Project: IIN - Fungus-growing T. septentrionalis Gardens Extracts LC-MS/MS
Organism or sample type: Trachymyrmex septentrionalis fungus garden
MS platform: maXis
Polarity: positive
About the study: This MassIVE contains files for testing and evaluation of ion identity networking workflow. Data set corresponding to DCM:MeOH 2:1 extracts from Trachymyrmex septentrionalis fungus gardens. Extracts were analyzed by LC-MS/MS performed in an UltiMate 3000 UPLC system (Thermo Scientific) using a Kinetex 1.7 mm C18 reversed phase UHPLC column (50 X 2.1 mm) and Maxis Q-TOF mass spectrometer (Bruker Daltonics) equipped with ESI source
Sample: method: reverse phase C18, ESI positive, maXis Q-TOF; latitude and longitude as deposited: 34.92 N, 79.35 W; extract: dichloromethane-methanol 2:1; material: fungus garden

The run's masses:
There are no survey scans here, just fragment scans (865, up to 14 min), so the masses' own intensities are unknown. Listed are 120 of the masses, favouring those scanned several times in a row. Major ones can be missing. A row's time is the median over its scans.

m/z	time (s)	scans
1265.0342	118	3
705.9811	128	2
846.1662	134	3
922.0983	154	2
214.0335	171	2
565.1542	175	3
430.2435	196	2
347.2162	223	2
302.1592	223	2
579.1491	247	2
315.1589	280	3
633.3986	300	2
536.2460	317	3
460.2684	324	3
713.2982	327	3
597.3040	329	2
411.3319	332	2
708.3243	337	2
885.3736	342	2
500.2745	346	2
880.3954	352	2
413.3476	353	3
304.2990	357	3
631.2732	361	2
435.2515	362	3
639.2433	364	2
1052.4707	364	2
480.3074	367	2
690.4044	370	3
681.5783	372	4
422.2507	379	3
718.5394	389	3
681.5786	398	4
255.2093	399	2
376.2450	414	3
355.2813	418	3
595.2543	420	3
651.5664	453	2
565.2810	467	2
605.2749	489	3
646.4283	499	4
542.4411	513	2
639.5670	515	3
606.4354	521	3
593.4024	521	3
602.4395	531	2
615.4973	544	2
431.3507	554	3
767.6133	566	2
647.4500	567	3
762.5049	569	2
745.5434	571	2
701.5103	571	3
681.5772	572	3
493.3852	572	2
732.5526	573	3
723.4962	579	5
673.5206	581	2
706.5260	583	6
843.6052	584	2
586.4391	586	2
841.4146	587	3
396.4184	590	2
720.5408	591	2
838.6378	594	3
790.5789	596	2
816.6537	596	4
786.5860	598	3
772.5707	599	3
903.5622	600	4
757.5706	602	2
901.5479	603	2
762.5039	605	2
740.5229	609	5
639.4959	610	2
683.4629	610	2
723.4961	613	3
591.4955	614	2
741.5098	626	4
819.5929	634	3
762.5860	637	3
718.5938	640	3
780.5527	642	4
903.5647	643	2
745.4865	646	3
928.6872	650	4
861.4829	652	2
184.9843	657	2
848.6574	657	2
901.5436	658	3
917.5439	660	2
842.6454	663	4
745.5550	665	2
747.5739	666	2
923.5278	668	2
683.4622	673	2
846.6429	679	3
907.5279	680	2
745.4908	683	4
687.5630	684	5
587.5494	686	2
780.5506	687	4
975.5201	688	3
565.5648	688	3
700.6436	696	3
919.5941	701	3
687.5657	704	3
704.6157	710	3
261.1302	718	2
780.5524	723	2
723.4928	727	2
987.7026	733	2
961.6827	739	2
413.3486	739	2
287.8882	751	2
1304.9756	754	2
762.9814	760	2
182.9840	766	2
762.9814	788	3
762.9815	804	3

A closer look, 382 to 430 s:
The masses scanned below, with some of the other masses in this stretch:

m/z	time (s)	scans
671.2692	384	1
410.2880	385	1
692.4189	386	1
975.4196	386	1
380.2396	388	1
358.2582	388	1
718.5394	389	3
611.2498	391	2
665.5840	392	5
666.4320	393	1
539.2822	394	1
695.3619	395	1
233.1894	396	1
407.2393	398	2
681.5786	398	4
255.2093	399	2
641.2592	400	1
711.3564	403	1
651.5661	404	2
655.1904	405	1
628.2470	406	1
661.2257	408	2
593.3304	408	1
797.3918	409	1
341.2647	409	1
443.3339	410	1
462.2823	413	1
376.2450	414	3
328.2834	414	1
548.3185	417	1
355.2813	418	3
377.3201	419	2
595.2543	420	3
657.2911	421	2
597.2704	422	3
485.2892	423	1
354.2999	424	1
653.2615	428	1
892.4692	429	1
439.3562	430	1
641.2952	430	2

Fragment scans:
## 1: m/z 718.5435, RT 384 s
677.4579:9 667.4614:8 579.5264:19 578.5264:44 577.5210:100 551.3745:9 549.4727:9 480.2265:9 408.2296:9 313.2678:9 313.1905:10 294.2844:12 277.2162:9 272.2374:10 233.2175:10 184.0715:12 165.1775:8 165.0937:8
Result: Ion formula probably C39H77NO8P+. Confidence 0.86. Class: Glycerophospholipids. A better scan would help confirm this.
Peaks: 272.2374 C19H30N+; 277.2162 C18H29O2+; 313.1905 C17H30O3P+; 551.3745 C28H56O8P+; 577.5210 C37H69O4+

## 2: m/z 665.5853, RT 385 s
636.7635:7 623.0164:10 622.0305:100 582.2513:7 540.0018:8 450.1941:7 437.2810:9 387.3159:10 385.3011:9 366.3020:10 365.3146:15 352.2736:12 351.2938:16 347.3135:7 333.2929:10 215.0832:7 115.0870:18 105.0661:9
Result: Ion formula probably C40H77N2O5+. The call may need more than this one scan. Some main peaks are unassigned, so the spectrum may be mixed.

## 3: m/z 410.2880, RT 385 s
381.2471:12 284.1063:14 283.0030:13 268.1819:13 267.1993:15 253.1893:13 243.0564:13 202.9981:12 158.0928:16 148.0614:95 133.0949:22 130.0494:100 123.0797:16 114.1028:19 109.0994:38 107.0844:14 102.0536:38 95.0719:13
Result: Likely formula C23H39NO5 ([M+H]+, ion C23H40NO5+). Confidence 0.83. Class: Carboxylic acids and derivatives.
Peaks: 102.0536 C4H8NO2+; 107.0844 C8H11+; 123.0797 C8H11O+; 130.0494 C5H8NO3+; 148.0614 C5H10NO4+

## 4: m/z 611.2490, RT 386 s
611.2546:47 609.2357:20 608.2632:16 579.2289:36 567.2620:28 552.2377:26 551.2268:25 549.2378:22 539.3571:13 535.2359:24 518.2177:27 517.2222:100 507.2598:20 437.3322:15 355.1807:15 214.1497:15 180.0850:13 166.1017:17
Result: Precursor loses CO2 to 567.2620, C2H4O2 to 551.2268. Formula: undetermined. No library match.

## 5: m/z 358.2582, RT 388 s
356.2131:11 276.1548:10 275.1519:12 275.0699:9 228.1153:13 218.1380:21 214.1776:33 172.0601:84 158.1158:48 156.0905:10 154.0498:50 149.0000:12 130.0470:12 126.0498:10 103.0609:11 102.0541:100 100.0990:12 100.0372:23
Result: Likely formula C19H35NO5 ([M+H]+, ion C19H36NO5+). Confidence 0.75.
Chance of each structure for C19H35NO5 [M+H]+: 4-amino-5-oxo-5-tetradecanoyloxypentanoic acid, CCCCCCCCCCCCCC(=O)OC(=O)C(N)CCC(=O)O, p=6%; 2-(tetradecanoylamino)pentanedioic acid, CCCCCCCCCCCCCC(=O)NC(CCC(=O)O)C(=O)O, p=4%; something else, p=90%
Peaks: 102.0541 C4H8NO2+; 154.0498 C7H8NO3+; 172.0601 C7H10NO4+; 218.1380 C10H20NO4+

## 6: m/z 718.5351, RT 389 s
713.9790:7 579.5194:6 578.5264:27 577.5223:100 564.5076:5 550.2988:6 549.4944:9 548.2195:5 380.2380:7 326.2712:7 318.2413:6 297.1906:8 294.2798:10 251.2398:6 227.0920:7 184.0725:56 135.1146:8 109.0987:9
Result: Composition C39H77NO8P+; not identified further. Confidence 0.97. Class: Glycerophospholipids.
Peaks: 184.0725 C5H15NO4P+; 227.0920 C11H15O5+; 294.2798 C19H36NO+; 318.2413 C20H32NO2+; 326.2712 C19H36NO3+; 564.5076 C32H71NO4P+; 577.5223 C37H69O4+

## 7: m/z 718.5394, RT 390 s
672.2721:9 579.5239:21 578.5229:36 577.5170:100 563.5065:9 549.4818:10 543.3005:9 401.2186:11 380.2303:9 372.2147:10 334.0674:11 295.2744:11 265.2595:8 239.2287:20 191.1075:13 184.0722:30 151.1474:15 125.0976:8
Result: Composition C39H77NO8P+; not identified further. Confidence 0.98. Class: Glycerophospholipids.
Peaks: 151.1474 C11H19+; 184.0722 C5H15NO4P+; 191.1075 C12H15O2+; 563.5065 C36H67O4+; 577.5170 C37H69O4+

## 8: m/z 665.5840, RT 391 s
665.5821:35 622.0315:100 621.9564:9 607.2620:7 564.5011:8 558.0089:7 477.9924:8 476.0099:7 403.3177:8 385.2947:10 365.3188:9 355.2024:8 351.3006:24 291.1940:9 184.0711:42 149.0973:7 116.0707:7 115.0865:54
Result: Fragments with one fitting formula: 116.0707 C5H10NO2+, 115.0865 C5H11N2O+. Formula: undetermined. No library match.

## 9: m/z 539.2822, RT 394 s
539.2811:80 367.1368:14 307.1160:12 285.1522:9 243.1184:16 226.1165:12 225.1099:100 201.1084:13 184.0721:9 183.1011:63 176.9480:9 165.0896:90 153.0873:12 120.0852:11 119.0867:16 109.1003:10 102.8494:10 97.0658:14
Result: Fragments with one fitting formula: 97.0658 C6H9O+. Ranked ion formulas (unconfirmed): C26H44NaO10+ 0.13. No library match.

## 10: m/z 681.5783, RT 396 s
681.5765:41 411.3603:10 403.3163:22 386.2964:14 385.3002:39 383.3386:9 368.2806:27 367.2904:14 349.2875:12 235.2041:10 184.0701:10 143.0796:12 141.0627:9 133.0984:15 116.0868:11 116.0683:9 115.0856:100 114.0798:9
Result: Ion formula probably C40H77N2O6+. Confidence 0.58.
Chance of each structure for C40H76N2O6 [M+H]+: CCCCCCCCCCCCCC(CC(=O)NC(CCCN)C(=O)O)OC(=O)C(O)CCCCCCCCC1CC1CCCCCC, p=20%; CCCCCCCCCCCCCC(CC(=O)NC(CCCN)C(=O)O)OC(=O)CC(O)CCCCCCCC1CC1CCCCCC, p=8%; something else, p=72%
Peaks: 115.0856 C5H11N2O+; 133.0984 C5H13N2O2+; 235.2041 C16H27O+; 368.2806 C21H38NO4+; 403.3163 C21H43N2O5+; 411.3603 C24H47N2O3+; 681.5765 precursor

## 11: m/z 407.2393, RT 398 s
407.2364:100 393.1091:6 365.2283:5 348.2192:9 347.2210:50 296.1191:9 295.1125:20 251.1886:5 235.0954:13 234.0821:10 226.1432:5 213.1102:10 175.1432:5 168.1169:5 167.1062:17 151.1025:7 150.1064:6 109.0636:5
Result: Ion formula probably C21H36NaO6+. Confidence 0.54.
Peaks: 167.1062 C10H15O2+; 235.0954 C11H16NaO4+; 295.1125 C13H20NaO6+; 365.2283 C19H34NaO5+ (loss of C2H2O); 407.2364 precursor

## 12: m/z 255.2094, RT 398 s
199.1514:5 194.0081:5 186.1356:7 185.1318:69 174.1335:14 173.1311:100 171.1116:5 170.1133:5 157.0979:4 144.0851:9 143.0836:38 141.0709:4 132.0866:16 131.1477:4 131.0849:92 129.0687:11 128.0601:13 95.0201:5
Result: Ranked ion formulas (unconfirmed): C19H27+ 0.68. If C19H27+: peaks explained: 185.1318 C14H17+, 173.1311 C13H17+, 131.0849 C10H11+, 129.0687 C10H9+. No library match.

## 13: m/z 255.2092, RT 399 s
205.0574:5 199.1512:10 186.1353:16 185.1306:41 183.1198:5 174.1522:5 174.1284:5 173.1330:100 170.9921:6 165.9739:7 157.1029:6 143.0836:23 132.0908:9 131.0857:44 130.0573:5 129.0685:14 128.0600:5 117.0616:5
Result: Fragments with one fitting formula: 173.1330 C13H17+, 131.0857 C10H11+. Formula: undetermined. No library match.

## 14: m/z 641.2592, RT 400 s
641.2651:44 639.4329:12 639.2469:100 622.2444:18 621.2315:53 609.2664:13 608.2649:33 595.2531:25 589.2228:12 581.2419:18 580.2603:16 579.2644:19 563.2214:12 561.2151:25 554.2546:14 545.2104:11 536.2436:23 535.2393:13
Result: Precursor loses CH2O2 to 595.2531, C2H4O2 to 581.2419. Formula: undetermined. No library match.

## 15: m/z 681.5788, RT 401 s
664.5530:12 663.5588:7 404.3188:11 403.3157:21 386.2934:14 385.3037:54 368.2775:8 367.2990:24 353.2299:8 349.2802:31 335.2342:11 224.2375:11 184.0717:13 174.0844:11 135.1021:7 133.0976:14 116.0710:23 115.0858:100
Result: Ion formula probably C40H77N2O6+. Confidence 0.58.
Chance of each structure for C40H76N2O6 [M+H]+: CCCCCCCCCCCCCC(CC(=O)NC(CCCN)C(=O)O)OC(=O)C(O)CCCCCCCCC1CC1CCCCCC, p=32%; CCCCCCCCCCCCCC(CC(=O)NC(CCCN)C(=O)O)OC(=O)CC(O)CCCCCCCC1CC1CCCCCC, p=6%; something else, p=62%
Peaks: 115.0858 C5H11N2O+; 116.0710 C5H10NO2+; 133.0976 C5H13N2O2+; 135.1021 C6H15O3+; 224.2375 C15H30N+; 353.2299 C20H33O5+; 367.2990 C26H39O+; 368.2775 C21H38NO4+; 385.3037 C21H41N2O4+; 403.3157 C21H43N2O5+; 664.5530 C40H74NO6+ (loss of NH3)

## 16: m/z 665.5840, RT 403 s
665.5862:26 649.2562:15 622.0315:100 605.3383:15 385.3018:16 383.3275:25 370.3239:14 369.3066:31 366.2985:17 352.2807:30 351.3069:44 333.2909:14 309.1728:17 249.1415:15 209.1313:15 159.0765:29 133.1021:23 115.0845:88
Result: Fragments with one fitting formula: 133.1021 C10H13+. Formula: undetermined. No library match.

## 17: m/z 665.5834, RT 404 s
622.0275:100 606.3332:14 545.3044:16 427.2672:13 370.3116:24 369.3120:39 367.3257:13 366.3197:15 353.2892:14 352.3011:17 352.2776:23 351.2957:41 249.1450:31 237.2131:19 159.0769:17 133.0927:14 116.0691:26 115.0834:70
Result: Ion formula probably C40H77N2O5+.

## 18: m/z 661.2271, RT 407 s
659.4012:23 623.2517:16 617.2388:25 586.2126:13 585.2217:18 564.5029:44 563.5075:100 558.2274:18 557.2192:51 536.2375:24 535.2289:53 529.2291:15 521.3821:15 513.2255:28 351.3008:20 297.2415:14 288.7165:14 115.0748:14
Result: Ion formula probably C35H34N4NaO8+. This ion alone may not settle the call.

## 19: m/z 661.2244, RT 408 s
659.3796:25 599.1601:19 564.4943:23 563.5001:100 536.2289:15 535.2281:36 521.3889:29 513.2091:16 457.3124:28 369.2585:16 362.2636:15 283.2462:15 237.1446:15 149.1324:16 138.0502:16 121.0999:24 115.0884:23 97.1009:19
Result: Ion formula probably C35H34N4NaO8+. This ion alone may not settle the call.

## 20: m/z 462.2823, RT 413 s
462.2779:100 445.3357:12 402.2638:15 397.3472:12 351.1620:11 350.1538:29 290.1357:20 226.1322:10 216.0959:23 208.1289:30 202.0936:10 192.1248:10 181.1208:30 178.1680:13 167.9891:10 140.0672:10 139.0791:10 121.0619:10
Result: Precursor loses C2H4O2 to 402.2638. Formula: undetermined. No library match.

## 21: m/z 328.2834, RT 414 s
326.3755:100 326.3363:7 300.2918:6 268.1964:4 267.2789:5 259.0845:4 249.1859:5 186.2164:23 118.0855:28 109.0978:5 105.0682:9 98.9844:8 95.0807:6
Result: Composition C19H38NO3+; not identified further. A better scan would help confirm this. Some main peaks are unassigned, so the spectrum may be mixed.

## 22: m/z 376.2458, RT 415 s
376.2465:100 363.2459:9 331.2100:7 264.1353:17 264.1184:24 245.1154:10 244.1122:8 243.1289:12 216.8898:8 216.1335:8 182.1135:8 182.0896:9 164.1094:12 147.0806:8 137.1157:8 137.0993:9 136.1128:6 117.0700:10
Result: Fragments with one fitting formula: 136.1128 C9H14N+, 117.0700 C9H9+. Formula: undetermined. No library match.

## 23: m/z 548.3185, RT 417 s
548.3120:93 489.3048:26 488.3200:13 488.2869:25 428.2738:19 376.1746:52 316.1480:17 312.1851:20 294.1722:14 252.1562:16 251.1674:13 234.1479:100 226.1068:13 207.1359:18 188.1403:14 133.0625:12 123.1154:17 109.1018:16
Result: Fragments with one fitting formula: 109.1018 C8H13+. Formula: undetermined. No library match.

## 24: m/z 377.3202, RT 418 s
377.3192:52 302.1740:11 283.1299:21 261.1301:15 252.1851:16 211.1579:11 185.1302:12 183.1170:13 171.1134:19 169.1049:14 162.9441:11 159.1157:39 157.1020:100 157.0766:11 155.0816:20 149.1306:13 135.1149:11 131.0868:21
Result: Fragments with one fitting formula: 157.1020 C12H13+. Ranked ion formulas (unconfirmed): C28H41+ 0.41. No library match.

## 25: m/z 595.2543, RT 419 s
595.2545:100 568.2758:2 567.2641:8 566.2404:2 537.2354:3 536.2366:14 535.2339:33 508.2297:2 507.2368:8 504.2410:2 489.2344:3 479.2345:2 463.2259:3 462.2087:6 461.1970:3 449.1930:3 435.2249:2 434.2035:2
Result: Likely formula C34H34N4O6 ([M+H]+, ion C34H35N4O6+). A better scan would help confirm this. Confidence 0.76.
Peaks: 434.2035 C25H28N3O4+; 462.2087 C31H28NO3+; 479.2345 C31H31N2O3+; 507.2368 C31H31N4O3+ (loss of C3H4O3); 535.2339 C32H31N4O4+ (loss of C2H4O2); 537.2354 C33H33N2O5+ (loss of CH2N2O); 567.2641 C33H35N4O5+ (loss of CO); 595.2545 precursor

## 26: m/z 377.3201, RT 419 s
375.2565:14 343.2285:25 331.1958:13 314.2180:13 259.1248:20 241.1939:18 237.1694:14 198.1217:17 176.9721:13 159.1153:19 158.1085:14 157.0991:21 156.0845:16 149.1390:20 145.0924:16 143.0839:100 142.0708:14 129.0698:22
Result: Fragments with one fitting formula: 149.1390 C5H17N4O+, 129.0698 C10H9+. Formula: undetermined. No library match.

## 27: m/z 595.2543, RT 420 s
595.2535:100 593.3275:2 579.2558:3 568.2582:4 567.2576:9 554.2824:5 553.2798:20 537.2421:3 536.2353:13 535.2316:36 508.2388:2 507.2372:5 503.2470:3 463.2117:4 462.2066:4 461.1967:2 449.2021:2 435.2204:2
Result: Likely formula C34H34N4O6 ([M+H]+, ion C34H35N4O6+). Confidence 0.80. Class: Tetrapyrroles and derivatives.
Peaks: 449.2021 C33H25N2+; 462.2066 C31H28NO3+; 503.2470 C32H31N4O2+ (loss of C2H4O4); 507.2372 C31H31N4O3+ (loss of C3H4O3); 535.2316 C32H31N4O4+ (loss of C2H4O2); 537.2421 C33H33N2O5+ (loss of CH2N2O); 567.2576 C33H35N4O5+ (loss of CO); 595.2535 precursor

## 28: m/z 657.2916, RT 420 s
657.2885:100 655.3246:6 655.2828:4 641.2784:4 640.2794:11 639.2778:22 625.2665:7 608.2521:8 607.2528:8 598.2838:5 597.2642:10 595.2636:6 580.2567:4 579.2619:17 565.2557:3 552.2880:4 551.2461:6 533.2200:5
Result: Ion formula probably C36H41N4O8+. Confidence 0.68. Class: Tetrapyrroles and derivatives.
Chance of each structure for C36H40N4O8 [M+H]+: Cc1c2[nH]c(c1CCC(=O)O)C=c1[nH]c(c(CCC(=O)O)c1C)=Cc1[nH]c(c(CCC(=O)O)c1C)C=c1[nH]c(c(CCC(=O)O)c1C)=C2, p=19%; Cc1c2[nH]c(c1CCC(=O)O)C=c1[nH]c(c(CCC(=O)O)c1C)=Cc1[nH]c(c(C)c1CCC(=O)O)C=c1[nH]c(c(CCC(=O)O)c1C)=C2, p=9%; CC1=C(CCC(=O)O)c2cc3[nH]c(cc4nc(cc5[nH]c(cc1n2)c(CCC(=O)O)c5C)CC4(C)CCC(=O)O)c(CCC(=O)O)c3C, p=4%; something else, p=68%
Peaks: 552.2880 C34H38N3O4+; 565.2557 C31H37N2O8+ (loss of C5H4N2); 579.2619 C34H35N4O5+ (loss of C2H6O3); 597.2642 C35H37N2O7+ (loss of CH4N2O); 607.2528 C35H35N4O6+; 625.2665 C35H37N4O7+ (loss of CH4O); 639.2778 C36H39N4O7+ (loss of H2O)

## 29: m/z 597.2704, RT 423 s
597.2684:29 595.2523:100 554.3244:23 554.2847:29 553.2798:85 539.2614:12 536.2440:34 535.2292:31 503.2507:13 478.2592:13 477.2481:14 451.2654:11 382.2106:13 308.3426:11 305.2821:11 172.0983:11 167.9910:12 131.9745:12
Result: Precursor loses CO2 to 553.2798. Formula: undetermined. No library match.

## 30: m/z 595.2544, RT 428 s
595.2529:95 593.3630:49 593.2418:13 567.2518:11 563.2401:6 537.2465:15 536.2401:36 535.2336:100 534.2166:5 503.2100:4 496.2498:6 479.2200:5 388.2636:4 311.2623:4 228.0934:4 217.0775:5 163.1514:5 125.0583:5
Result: Likely formula C34H34N4O6 ([M+H]+, ion C34H35N4O6+). A better scan would help confirm this. Confidence 0.76.
Peaks: 217.0775 C15H9N2+; 496.2498 C32H34NO4+ (loss of C2HN3O2); 503.2100 C31H27N4O3+ (loss of C3H8O3); 535.2336 C32H31N4O4+ (loss of C2H4O2); 595.2529 precursor

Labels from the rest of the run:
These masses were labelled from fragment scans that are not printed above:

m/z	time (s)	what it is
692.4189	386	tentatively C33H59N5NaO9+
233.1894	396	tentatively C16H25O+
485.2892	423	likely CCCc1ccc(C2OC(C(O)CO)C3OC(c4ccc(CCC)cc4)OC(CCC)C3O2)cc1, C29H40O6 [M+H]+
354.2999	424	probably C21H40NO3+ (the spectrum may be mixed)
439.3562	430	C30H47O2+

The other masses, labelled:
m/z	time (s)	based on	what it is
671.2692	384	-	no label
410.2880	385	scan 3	probably C23H39NO5 [M+H]+
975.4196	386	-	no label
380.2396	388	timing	probably [M+Na]+ of the molecule that gives 358.2582 (C19H35NO5)
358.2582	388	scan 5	probably C19H35NO5 [M+H]+
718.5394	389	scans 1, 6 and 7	tentatively C39H77NO8P+
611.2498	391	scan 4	no label
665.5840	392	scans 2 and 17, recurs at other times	tentatively C40H77N2O5+ (the spectrum may be mixed) (perhaps background, or a peak's tail)
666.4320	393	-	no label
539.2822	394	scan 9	no label
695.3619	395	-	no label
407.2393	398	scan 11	tentatively C21H36NaO6+
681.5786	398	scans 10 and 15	tentatively C40H77N2O6+
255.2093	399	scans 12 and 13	no label
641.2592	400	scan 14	no label
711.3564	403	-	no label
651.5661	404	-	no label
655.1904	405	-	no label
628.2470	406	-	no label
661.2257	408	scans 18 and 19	tentatively C35H34N4NaO8+
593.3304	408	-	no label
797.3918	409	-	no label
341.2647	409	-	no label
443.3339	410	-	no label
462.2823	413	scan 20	no label
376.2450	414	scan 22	no label
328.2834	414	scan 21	probably C19H38NO3+ (the spectrum may be mixed)
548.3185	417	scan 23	no label
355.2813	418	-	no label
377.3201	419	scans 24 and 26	no label
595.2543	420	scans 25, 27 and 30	probably C34H34N4O6 [M+H]+
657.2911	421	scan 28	tentatively C36H41N4O8+
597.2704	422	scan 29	no label
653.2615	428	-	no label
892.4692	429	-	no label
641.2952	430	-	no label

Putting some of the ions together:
- At 388 s, 2 masses probably come from one molecule, C19H35NO5: 358.2582 [M+H]+ and 380.2396 [M+Na]+.